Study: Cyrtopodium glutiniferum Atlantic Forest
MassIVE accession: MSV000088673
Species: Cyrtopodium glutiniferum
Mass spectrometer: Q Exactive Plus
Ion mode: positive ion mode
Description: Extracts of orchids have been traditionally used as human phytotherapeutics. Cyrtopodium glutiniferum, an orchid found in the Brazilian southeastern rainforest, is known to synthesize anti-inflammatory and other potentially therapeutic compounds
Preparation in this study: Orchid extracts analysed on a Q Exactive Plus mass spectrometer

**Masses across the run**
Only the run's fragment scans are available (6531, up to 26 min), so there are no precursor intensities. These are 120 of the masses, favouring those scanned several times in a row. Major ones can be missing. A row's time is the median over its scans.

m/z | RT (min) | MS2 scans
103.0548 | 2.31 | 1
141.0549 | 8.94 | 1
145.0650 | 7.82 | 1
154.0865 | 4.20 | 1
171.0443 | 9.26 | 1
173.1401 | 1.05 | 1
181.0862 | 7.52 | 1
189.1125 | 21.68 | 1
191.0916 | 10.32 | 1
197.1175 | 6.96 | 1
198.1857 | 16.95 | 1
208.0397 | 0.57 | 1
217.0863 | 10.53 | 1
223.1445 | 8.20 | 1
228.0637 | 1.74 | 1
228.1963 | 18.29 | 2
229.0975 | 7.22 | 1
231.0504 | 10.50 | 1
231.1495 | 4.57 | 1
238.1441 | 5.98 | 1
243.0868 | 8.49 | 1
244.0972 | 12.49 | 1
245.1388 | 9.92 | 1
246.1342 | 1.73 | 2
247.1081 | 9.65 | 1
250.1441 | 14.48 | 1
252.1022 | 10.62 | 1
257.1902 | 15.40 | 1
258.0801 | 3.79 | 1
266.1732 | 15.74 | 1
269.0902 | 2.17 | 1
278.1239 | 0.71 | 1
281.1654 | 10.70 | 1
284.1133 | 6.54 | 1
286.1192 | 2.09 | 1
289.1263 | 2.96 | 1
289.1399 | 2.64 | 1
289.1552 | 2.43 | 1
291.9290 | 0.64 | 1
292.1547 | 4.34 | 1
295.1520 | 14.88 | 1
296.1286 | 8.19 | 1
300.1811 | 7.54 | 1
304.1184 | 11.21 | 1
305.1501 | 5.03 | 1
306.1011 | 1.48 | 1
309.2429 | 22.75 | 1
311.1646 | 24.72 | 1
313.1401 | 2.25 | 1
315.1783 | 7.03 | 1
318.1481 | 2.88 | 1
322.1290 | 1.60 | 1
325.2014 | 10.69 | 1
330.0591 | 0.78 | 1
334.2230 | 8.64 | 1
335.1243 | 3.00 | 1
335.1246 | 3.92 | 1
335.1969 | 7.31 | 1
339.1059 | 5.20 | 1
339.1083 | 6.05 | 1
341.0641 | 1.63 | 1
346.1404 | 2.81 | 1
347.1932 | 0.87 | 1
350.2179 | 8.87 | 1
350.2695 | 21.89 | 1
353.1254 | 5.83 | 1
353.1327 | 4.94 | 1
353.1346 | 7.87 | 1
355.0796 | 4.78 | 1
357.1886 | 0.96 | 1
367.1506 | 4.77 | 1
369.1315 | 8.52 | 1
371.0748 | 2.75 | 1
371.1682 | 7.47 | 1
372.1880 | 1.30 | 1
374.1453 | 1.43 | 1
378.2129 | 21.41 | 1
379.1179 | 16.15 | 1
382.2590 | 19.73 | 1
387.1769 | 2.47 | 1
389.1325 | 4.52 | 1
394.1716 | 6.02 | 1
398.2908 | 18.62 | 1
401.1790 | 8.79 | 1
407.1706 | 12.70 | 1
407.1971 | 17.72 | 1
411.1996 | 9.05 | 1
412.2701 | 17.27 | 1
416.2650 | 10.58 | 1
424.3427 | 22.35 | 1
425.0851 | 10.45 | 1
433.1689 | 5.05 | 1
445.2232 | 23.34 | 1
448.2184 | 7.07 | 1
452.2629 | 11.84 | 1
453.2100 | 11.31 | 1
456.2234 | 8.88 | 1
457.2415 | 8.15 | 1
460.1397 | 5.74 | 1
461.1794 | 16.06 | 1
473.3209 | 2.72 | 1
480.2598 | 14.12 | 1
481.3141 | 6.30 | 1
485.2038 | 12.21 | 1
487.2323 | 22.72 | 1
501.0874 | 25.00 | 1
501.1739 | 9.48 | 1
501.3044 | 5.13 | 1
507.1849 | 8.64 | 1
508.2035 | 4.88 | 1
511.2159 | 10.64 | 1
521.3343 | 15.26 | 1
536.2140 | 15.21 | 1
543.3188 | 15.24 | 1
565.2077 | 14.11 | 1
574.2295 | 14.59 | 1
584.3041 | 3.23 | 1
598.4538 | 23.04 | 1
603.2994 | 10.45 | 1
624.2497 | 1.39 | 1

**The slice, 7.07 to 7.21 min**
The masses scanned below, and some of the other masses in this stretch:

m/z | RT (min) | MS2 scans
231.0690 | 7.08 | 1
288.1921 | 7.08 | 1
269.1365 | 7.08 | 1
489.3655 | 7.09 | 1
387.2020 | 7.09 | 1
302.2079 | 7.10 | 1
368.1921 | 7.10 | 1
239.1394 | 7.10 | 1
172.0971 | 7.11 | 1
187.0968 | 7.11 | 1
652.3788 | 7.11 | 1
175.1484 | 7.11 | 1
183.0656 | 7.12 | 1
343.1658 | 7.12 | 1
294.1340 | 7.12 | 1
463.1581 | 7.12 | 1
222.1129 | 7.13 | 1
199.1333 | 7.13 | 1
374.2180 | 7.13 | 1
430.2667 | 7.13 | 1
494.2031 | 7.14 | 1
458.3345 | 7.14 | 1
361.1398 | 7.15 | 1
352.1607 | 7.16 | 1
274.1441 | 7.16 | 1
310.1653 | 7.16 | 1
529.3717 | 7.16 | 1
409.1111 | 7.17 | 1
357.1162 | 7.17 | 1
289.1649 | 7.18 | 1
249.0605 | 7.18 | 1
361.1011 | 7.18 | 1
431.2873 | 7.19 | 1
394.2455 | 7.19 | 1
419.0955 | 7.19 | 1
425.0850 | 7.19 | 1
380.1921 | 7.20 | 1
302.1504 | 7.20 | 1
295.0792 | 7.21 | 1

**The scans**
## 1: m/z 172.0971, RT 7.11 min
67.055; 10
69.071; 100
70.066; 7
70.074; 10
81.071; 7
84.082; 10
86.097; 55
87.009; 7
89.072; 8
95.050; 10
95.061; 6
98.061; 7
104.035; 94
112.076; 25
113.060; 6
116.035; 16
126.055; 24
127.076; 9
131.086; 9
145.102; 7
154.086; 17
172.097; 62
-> Ion C8H14NO3+, likely [M+H]+ of C8H13NO3; structure open.
Assigned peaks:
172.097 C8H14NO3+ (precursor)
154.086 C8H12NO2+ loss of H2O
127.076 C7H11O2+ loss of CH3NO
126.055 C6H8NO2+ loss of C2H6O
116.035 C4H6NO3+ loss of C4H8
113.060 C6H9O2+ loss of C2H5NO
112.076 C6H10NO+ loss of C2H4O2
104.035 C3H6NO3+ loss of C5H8
98.061 C5H8NO+ loss of C3H6O2
95.050 C6H7O+ loss of C2H7NO2
87.009 C3H3O3+ loss of C5H11N
86.097 C5H12N+ loss of C3H2O3
84.082 C5H10N+ loss of C3H4O3
81.071 C6H9+ loss of C2H5NO3
70.066 C4H8N+
69.071 C5H9+
67.055 C5H7+

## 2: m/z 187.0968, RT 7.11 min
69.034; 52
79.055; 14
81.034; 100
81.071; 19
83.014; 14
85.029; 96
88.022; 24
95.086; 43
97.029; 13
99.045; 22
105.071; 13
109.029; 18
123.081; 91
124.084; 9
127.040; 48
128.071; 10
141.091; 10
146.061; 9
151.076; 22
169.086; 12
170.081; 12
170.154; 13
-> Composition C9H15O4+; not identified further.
Assigned peaks:
169.086 C9H13O3+ loss of H2O
151.076 C9H11O2+ loss of 2 H2O
141.091 C8H13O2+ loss of CH2O2
127.040 C6H7O3+ loss of C3H8O
123.081 C8H11O+ loss of CH2O2 + H2O
109.029 C6H5O2+
105.071 C8H9+
99.045 C5H7O2+ loss of C4H8O2
97.029 C5H5O2+ loss of C4H10O2
95.086 C7H11+ loss of C2H4O4
85.029 C4H5O2+
83.014 C4H3O2+
81.071 C6H9+
81.034 C5H5O+
79.055 C6H7+
69.034 C4H5O+

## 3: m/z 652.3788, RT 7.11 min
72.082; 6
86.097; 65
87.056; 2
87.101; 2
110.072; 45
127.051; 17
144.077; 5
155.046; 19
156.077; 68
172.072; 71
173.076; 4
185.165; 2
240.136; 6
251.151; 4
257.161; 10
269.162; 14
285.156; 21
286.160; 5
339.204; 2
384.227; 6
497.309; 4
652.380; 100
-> Ion C29H50N9O8+, likely [M+H]+ of C29H49N9O8; structure open.
Assigned peaks:
652.380 C29H50N9O8+ (precursor)
269.162 C12H21N4O3+
257.161 C11H21N4O3+
240.136 C11H18N3O3+
172.072 C6H10N3O3+
156.077 C6H10N3O2+
155.046 C6H7N2O3+
144.077 C5H10N3O2+
127.051 C5H7N2O2+
110.072 C5H8N3+
86.097 C5H12N+
72.082 C4H10N+

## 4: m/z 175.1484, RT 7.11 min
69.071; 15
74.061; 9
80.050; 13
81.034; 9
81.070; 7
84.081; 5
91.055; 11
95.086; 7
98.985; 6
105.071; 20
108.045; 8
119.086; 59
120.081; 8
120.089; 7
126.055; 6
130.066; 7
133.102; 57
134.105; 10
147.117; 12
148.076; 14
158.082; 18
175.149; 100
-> Losses from the precursor: C2H4 to 147.117, C3H6 to 133.102, C4H8 to 119.086. Fragments with one fitting formula: 147.117 C11H15+, 133.102 C10H13+, 119.086 C9H11+, 105.071 C8H9+, 95.086 C7H11+, 91.055 C7H7+, 81.070 C6H9+, 69.071 C5H9+. No confident formula. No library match.

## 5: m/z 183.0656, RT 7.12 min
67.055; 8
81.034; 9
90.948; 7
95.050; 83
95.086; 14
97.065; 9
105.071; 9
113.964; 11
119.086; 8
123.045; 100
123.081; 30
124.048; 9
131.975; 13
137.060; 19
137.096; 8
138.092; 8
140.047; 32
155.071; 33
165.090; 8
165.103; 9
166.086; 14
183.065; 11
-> Ion C9H11O4+, likely [M+H]+ of C9H10O4; structure open.
Assigned peaks:
183.065 C9H11O4+ (precursor)
155.071 C8H11O3+ loss of CO
140.047 C7H8O3+•
137.060 C8H9O2+ loss of CH2O2
123.045 C7H7O2+ loss of C2H4O2
105.071 C8H9+ loss of CH2O4
97.065 C6H9O+ loss of C3H2O3
95.086 C7H11+ loss of C2O4
95.050 C6H7O+ loss of C3H4O3
81.034 C5H5O+
67.055 C5H7+
Possible structures for C9H10O4 [M+H]+ (probability):
Syringaldehyde, COc1cc(C=O)cc(OC)c1O (0.14)
5-hydroxy-2,4-dimethoxybenzaldehyde, COc1cc(OC)c(C=O)cc1O (0.03)
4-hydroxy-2,5-dimethoxybenzaldehyde, COc1cc(C=O)c(OC)cc1O (0.03)
none of these (0.80)

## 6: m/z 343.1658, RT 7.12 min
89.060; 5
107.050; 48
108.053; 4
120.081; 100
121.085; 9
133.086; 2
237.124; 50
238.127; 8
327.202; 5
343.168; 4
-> Ion C19H23N2O4+, likely [M+H]+ of C19H22N2O4; structure open.
Assigned peaks:
343.168 C19H23N2O4+ (precursor)
237.124 C12H17N2O3+
120.081 C8H10N+
107.050 C7H7O+

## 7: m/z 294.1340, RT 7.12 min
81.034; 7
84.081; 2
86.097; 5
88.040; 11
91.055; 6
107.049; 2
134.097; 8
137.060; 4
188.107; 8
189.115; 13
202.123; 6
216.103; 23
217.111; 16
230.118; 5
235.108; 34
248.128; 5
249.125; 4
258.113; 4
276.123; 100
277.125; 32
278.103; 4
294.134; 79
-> Ion C15H20NO5+, likely [M+H]+ of C15H19NO5; structure open.

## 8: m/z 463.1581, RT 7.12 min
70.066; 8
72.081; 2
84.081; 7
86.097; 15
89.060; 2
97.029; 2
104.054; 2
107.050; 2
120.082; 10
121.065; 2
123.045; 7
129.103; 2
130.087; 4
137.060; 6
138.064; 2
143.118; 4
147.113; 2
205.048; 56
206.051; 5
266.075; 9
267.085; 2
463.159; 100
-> Fragments with one fitting formula: 130.087 C6H12NO2+, 123.045 C7H7O2+, 120.082 C8H10N+, 86.097 C5H12N+, 84.081 C5H10N+. No confident formula. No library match.

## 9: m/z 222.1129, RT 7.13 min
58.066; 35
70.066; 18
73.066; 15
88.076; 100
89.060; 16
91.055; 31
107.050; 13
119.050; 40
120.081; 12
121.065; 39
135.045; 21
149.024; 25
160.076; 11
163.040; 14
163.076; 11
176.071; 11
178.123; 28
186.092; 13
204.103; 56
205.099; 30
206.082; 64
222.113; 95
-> Composition C12H16NO3+; not identified further.
Assigned peaks:
222.113 C12H16NO3+ (precursor)
206.082 C11H12NO3+ loss of CH4
204.103 C12H14NO2+ loss of H2O
186.092 C12H12NO+ loss of 2 H2O
178.123 C11H16NO+ loss of CO2
176.071 C10H10NO2+ loss of C2H6O
163.076 C10H11O2+ loss of C2H5NO
163.040 C9H7O3+ loss of C3H9N
160.076 C10H10NO+ loss of C2H6O2
149.024 C8H5O3+ loss of C4H11N
135.045 C8H7O2+ loss of C4H9NO
121.065 C8H9O+
120.081 C8H10N+
119.050 C8H7O+
107.050 C7H7O+
91.055 C7H7+
88.076 C4H10NO+
73.066 C4H9O+
70.066 C4H8N+
58.066 C3H8N+

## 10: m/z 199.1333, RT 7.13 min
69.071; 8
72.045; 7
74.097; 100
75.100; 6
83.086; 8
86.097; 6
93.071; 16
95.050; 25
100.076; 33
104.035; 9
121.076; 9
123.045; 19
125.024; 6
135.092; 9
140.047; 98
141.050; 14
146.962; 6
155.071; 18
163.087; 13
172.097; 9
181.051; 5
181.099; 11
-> Ion C11H19O3+, likely [M+H]+ of C11H18O3; structure open.

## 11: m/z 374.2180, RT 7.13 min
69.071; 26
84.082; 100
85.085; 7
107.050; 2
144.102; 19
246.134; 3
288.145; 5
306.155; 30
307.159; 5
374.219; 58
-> Tentative composition C18H32NO7+.
Assigned peaks:
374.219 C18H32NO7+ (precursor)
306.155 C13H24NO7+ loss of C5H8
288.145 C13H22NO6+ loss of C5H10O
144.102 C7H14NO2+
84.082 C5H10N+
69.071 C5H9+

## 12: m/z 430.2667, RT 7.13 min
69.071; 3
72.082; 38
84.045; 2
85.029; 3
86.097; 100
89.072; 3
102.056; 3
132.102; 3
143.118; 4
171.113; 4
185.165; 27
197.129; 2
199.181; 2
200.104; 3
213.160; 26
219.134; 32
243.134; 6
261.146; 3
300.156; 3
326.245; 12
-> Tentative composition C19H36N5O6+. The call may need more than this one scan.
Assigned peaks:
326.245 C17H32N3O3+
243.134 C11H19N2O4+
219.134 C9H19N2O4+
213.160 C11H21N2O2+
185.165 C10H21N2O+
143.118 C7H15N2O+
86.097 C5H12N+
72.082 C4H10N+

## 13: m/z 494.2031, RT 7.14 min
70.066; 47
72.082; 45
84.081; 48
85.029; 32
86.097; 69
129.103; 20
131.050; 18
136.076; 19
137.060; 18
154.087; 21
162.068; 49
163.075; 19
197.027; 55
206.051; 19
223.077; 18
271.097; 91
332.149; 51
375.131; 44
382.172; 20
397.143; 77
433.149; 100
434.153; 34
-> Fragments with one fitting formula: 154.087 C8H12NO2+, 129.103 C6H13N2O+, 86.097 C5H12N+, 85.029 C4H5O2+, 84.081 C5H10N+, 72.082 C4H10N+, 70.066 C4H8N+. No confident formula. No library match.

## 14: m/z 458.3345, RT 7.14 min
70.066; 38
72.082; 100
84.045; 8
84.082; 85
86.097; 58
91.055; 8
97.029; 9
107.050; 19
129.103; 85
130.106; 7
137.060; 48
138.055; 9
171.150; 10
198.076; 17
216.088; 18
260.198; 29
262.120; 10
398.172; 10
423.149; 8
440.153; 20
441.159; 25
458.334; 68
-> Ion C22H44N5O5+, likely [M+H]+ of C22H43N5O5; structure open.
Assigned peaks:
458.334 C22H44N5O5+ (precursor)
260.198 C12H26N3O3+
216.088 C9H14NO5+
198.076 C9H12NO4+
171.150 C9H19N2O+
137.060 C8H9O2+
129.103 C6H13N2O+
107.050 C7H7O+
97.029 C5H5O2+
91.055 C7H7+
86.097 C5H12N+
84.082 C5H10N+
84.045 C4H6NO+
72.082 C4H10N+
70.066 C4H8N+

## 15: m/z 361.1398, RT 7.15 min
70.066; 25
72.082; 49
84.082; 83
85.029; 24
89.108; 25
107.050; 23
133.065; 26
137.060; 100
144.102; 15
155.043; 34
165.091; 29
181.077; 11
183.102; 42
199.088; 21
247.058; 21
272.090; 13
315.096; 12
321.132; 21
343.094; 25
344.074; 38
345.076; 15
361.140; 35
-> Tentative composition C18H21N2O6+. The call may need more than this one scan.
Assigned peaks:
361.140 C18H21N2O6+ (precursor)
199.088 C12H11N2O+
183.102 C10H15O3+
181.077 C12H9N2+
165.091 C10H13O2+
144.102 C7H14NO2+
137.060 C8H9O2+
133.065 C9H9O+
107.050 C7H7O+
89.108 C4H13N2+
85.029 C4H5O2+
84.082 C5H10N+
72.082 C4H10N+
70.066 C4H8N+

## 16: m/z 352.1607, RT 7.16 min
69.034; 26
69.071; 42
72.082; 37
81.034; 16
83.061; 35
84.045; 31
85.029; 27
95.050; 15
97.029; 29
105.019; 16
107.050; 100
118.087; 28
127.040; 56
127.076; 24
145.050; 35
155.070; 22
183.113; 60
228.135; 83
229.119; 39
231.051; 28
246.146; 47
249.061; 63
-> Composition C14H26NO9+; not identified further.
Assigned peaks:
249.061 C9H13O8+
155.070 C8H11O3+
145.050 C6H9O4+
127.076 C7H11O2+
127.040 C6H7O3+
107.050 C7H7O+
105.019 C3H5O4+
97.029 C5H5O2+
95.050 C6H7O+
85.029 C4H5O2+
81.034 C5H5O+
69.071 C5H9+
69.034 C4H5O+

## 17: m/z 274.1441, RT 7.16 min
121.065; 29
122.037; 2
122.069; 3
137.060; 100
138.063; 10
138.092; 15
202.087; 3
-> Ion C16H20NO3+, likely [M+H]+ of C16H19NO3; structure open.
Assigned peaks:
138.092 C8H12NO+
137.060 C8H9O2+
121.065 C8H9O+

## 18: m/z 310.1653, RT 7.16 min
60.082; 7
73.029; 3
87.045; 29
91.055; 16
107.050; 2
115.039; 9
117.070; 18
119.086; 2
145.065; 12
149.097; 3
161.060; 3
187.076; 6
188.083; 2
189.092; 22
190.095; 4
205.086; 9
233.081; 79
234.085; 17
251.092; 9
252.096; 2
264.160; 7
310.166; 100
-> Composition C16H24NO5+; not identified further.
Assigned peaks:
310.166 C16H24NO5+ (precursor)
264.160 C15H22NO3+ loss of CH2O2
251.092 C13H15O5+ loss of C3H9N
233.081 C13H13O4+
205.086 C12H13O3+
189.092 C12H13O2+
145.065 C10H9O+
117.070 C9H9+
115.039 C5H7O3+
91.055 C7H7+
87.045 C4H7O2+
60.082 C3H10N+

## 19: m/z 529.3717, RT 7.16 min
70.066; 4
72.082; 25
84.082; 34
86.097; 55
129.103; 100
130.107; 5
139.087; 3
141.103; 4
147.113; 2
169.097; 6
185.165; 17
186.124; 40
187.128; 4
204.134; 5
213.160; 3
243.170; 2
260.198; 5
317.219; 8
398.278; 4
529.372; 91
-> Ion C25H49N6O6+, likely [M+H]+ of C25H48N6O6; structure open. Class: Carboxylic acids and derivatives.
Assigned peaks:
529.372 C25H49N6O6+ (precursor)
317.219 C14H29N4O4+
260.198 C12H26N3O3+
186.124 C8H16N3O2+
185.165 C10H21N2O+
169.097 C8H13N2O2+
141.103 C7H13N2O+
129.103 C6H13N2O+
86.097 C5H12N+
84.082 C5H10N+
72.082 C4H10N+
70.066 C4H8N+

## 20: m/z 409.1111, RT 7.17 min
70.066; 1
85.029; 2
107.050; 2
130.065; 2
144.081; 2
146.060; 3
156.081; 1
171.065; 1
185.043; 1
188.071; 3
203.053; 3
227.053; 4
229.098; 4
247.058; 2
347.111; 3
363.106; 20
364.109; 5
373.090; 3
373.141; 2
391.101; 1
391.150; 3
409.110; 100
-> Losses from the precursor: 2 H2O to 373.090, CH2O2 to 363.106, C6H10O5 to 247.058. Fragments with one fitting formula: 144.081 C10H10N+, 130.065 C9H8N+, 107.050 C7H7O+, 85.029 C4H5O2+, 70.066 C4H8N+. No confident formula. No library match.

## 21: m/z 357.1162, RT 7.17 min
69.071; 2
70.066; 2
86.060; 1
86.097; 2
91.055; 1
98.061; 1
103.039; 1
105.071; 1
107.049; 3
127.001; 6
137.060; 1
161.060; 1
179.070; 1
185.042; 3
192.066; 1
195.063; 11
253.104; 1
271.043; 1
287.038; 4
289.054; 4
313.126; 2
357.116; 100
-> Losses from the precursor: C5H8 to 289.054, C6H10O5 to 195.063. Fragments with one fitting formula: 107.049 C7H7O+, 98.061 C5H8NO+, 91.055 C7H7+, 86.097 C5H12N+, 86.060 C4H8NO+, 70.066 C4H8N+, 69.071 C5H9+. No confident formula. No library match.

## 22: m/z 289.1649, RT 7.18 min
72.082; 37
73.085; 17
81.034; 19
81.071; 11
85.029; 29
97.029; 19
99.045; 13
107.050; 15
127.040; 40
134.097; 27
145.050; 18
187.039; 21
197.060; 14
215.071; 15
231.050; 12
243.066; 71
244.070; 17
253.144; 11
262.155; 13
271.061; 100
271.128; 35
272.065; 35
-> Losses from the precursor: HCN to 262.155, 2 H2O to 253.144. Fragments with one fitting formula: 134.097 C9H12N+, 127.040 C6H7O3+, 99.045 C5H7O2+, 97.029 C5H5O2+, 85.029 C4H5O2+, 81.071 C6H9+, 81.034 C5H5O+, 72.082 C4H10N+. No confident formula. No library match.

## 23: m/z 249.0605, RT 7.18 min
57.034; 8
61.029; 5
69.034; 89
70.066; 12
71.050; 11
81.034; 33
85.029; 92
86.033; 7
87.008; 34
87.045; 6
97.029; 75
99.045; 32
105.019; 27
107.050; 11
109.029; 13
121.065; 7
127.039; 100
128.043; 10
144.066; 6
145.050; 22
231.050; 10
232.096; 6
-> Formula only (level 4): ion C9H13O8+; adduct uncertain.
Assigned peaks:
145.050 C6H9O4+
127.039 C6H7O3+
109.029 C6H5O2+
107.050 C7H7O+
105.019 C3H5O4+
99.045 C5H7O2+
97.029 C5H5O2+
87.045 C4H7O2+
87.008 C3H3O3+
85.029 C4H5O2+
81.034 C5H5O+
71.050 C4H7O+
69.034 C4H5O+
61.029 C2H5O2+
57.034 C3H5O+

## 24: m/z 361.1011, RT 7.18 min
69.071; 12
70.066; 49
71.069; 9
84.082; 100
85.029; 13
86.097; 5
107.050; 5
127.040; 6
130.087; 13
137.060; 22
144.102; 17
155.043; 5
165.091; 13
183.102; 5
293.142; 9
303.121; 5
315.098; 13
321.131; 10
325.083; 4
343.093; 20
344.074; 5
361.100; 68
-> Fragments with one fitting formula: 144.102 C7H14NO2+, 130.087 C6H12NO2+, 127.040 C6H7O3+, 107.050 C7H7O+, 86.097 C5H12N+, 85.029 C4H5O2+, 84.082 C5H10N+, 70.066 C4H8N+, 69.071 C5H9+. Tentative formulas, best first: C15H18N2NaO7+ 0.40; C12H22KN2O8+ 0.31; C10H22N2O10P+ 0.19. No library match.

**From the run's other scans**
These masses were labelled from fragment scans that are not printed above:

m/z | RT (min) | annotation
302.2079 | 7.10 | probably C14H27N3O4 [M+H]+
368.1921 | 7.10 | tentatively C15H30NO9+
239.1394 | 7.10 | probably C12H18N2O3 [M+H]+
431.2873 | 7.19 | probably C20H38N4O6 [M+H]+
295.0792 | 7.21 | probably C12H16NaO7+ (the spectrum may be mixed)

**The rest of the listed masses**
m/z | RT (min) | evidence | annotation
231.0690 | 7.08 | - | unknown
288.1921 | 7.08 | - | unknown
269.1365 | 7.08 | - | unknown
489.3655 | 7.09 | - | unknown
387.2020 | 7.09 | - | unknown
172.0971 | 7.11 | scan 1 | probably C8H13NO3 [M+H]+
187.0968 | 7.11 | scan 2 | C9H15O4+
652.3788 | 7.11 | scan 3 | probably C29H49N9O8 [M+H]+
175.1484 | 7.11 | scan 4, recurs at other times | unknown (perhaps background, or a peak's tail)
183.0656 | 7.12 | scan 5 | probably C9H10O4 [M+H]+
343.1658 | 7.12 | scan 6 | probably C19H22N2O4 [M+H]+
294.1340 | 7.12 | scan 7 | probably C15H19NO5 [M+H]+
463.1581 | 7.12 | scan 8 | unknown
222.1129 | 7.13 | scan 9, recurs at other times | C12H16NO3+ (perhaps background, or a peak's tail)
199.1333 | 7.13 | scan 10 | probably C11H18O3 [M+H]+
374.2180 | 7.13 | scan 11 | tentatively C18H32NO7+
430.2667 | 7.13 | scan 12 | tentatively C19H36N5O6+
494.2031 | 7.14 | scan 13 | unknown
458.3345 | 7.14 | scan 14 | probably C22H43N5O5 [M+H]+
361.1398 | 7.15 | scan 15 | tentatively C18H21N2O6+
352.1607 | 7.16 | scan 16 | C14H26NO9+
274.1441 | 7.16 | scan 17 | probably C16H19NO3 [M+H]+
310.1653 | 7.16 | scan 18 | C16H24NO5+
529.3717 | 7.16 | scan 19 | probably C25H48N6O6 [M+H]+
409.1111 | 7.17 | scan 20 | unknown
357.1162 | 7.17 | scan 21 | unknown
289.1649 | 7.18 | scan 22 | unknown
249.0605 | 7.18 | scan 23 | C9H13O8+
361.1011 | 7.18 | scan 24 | unknown
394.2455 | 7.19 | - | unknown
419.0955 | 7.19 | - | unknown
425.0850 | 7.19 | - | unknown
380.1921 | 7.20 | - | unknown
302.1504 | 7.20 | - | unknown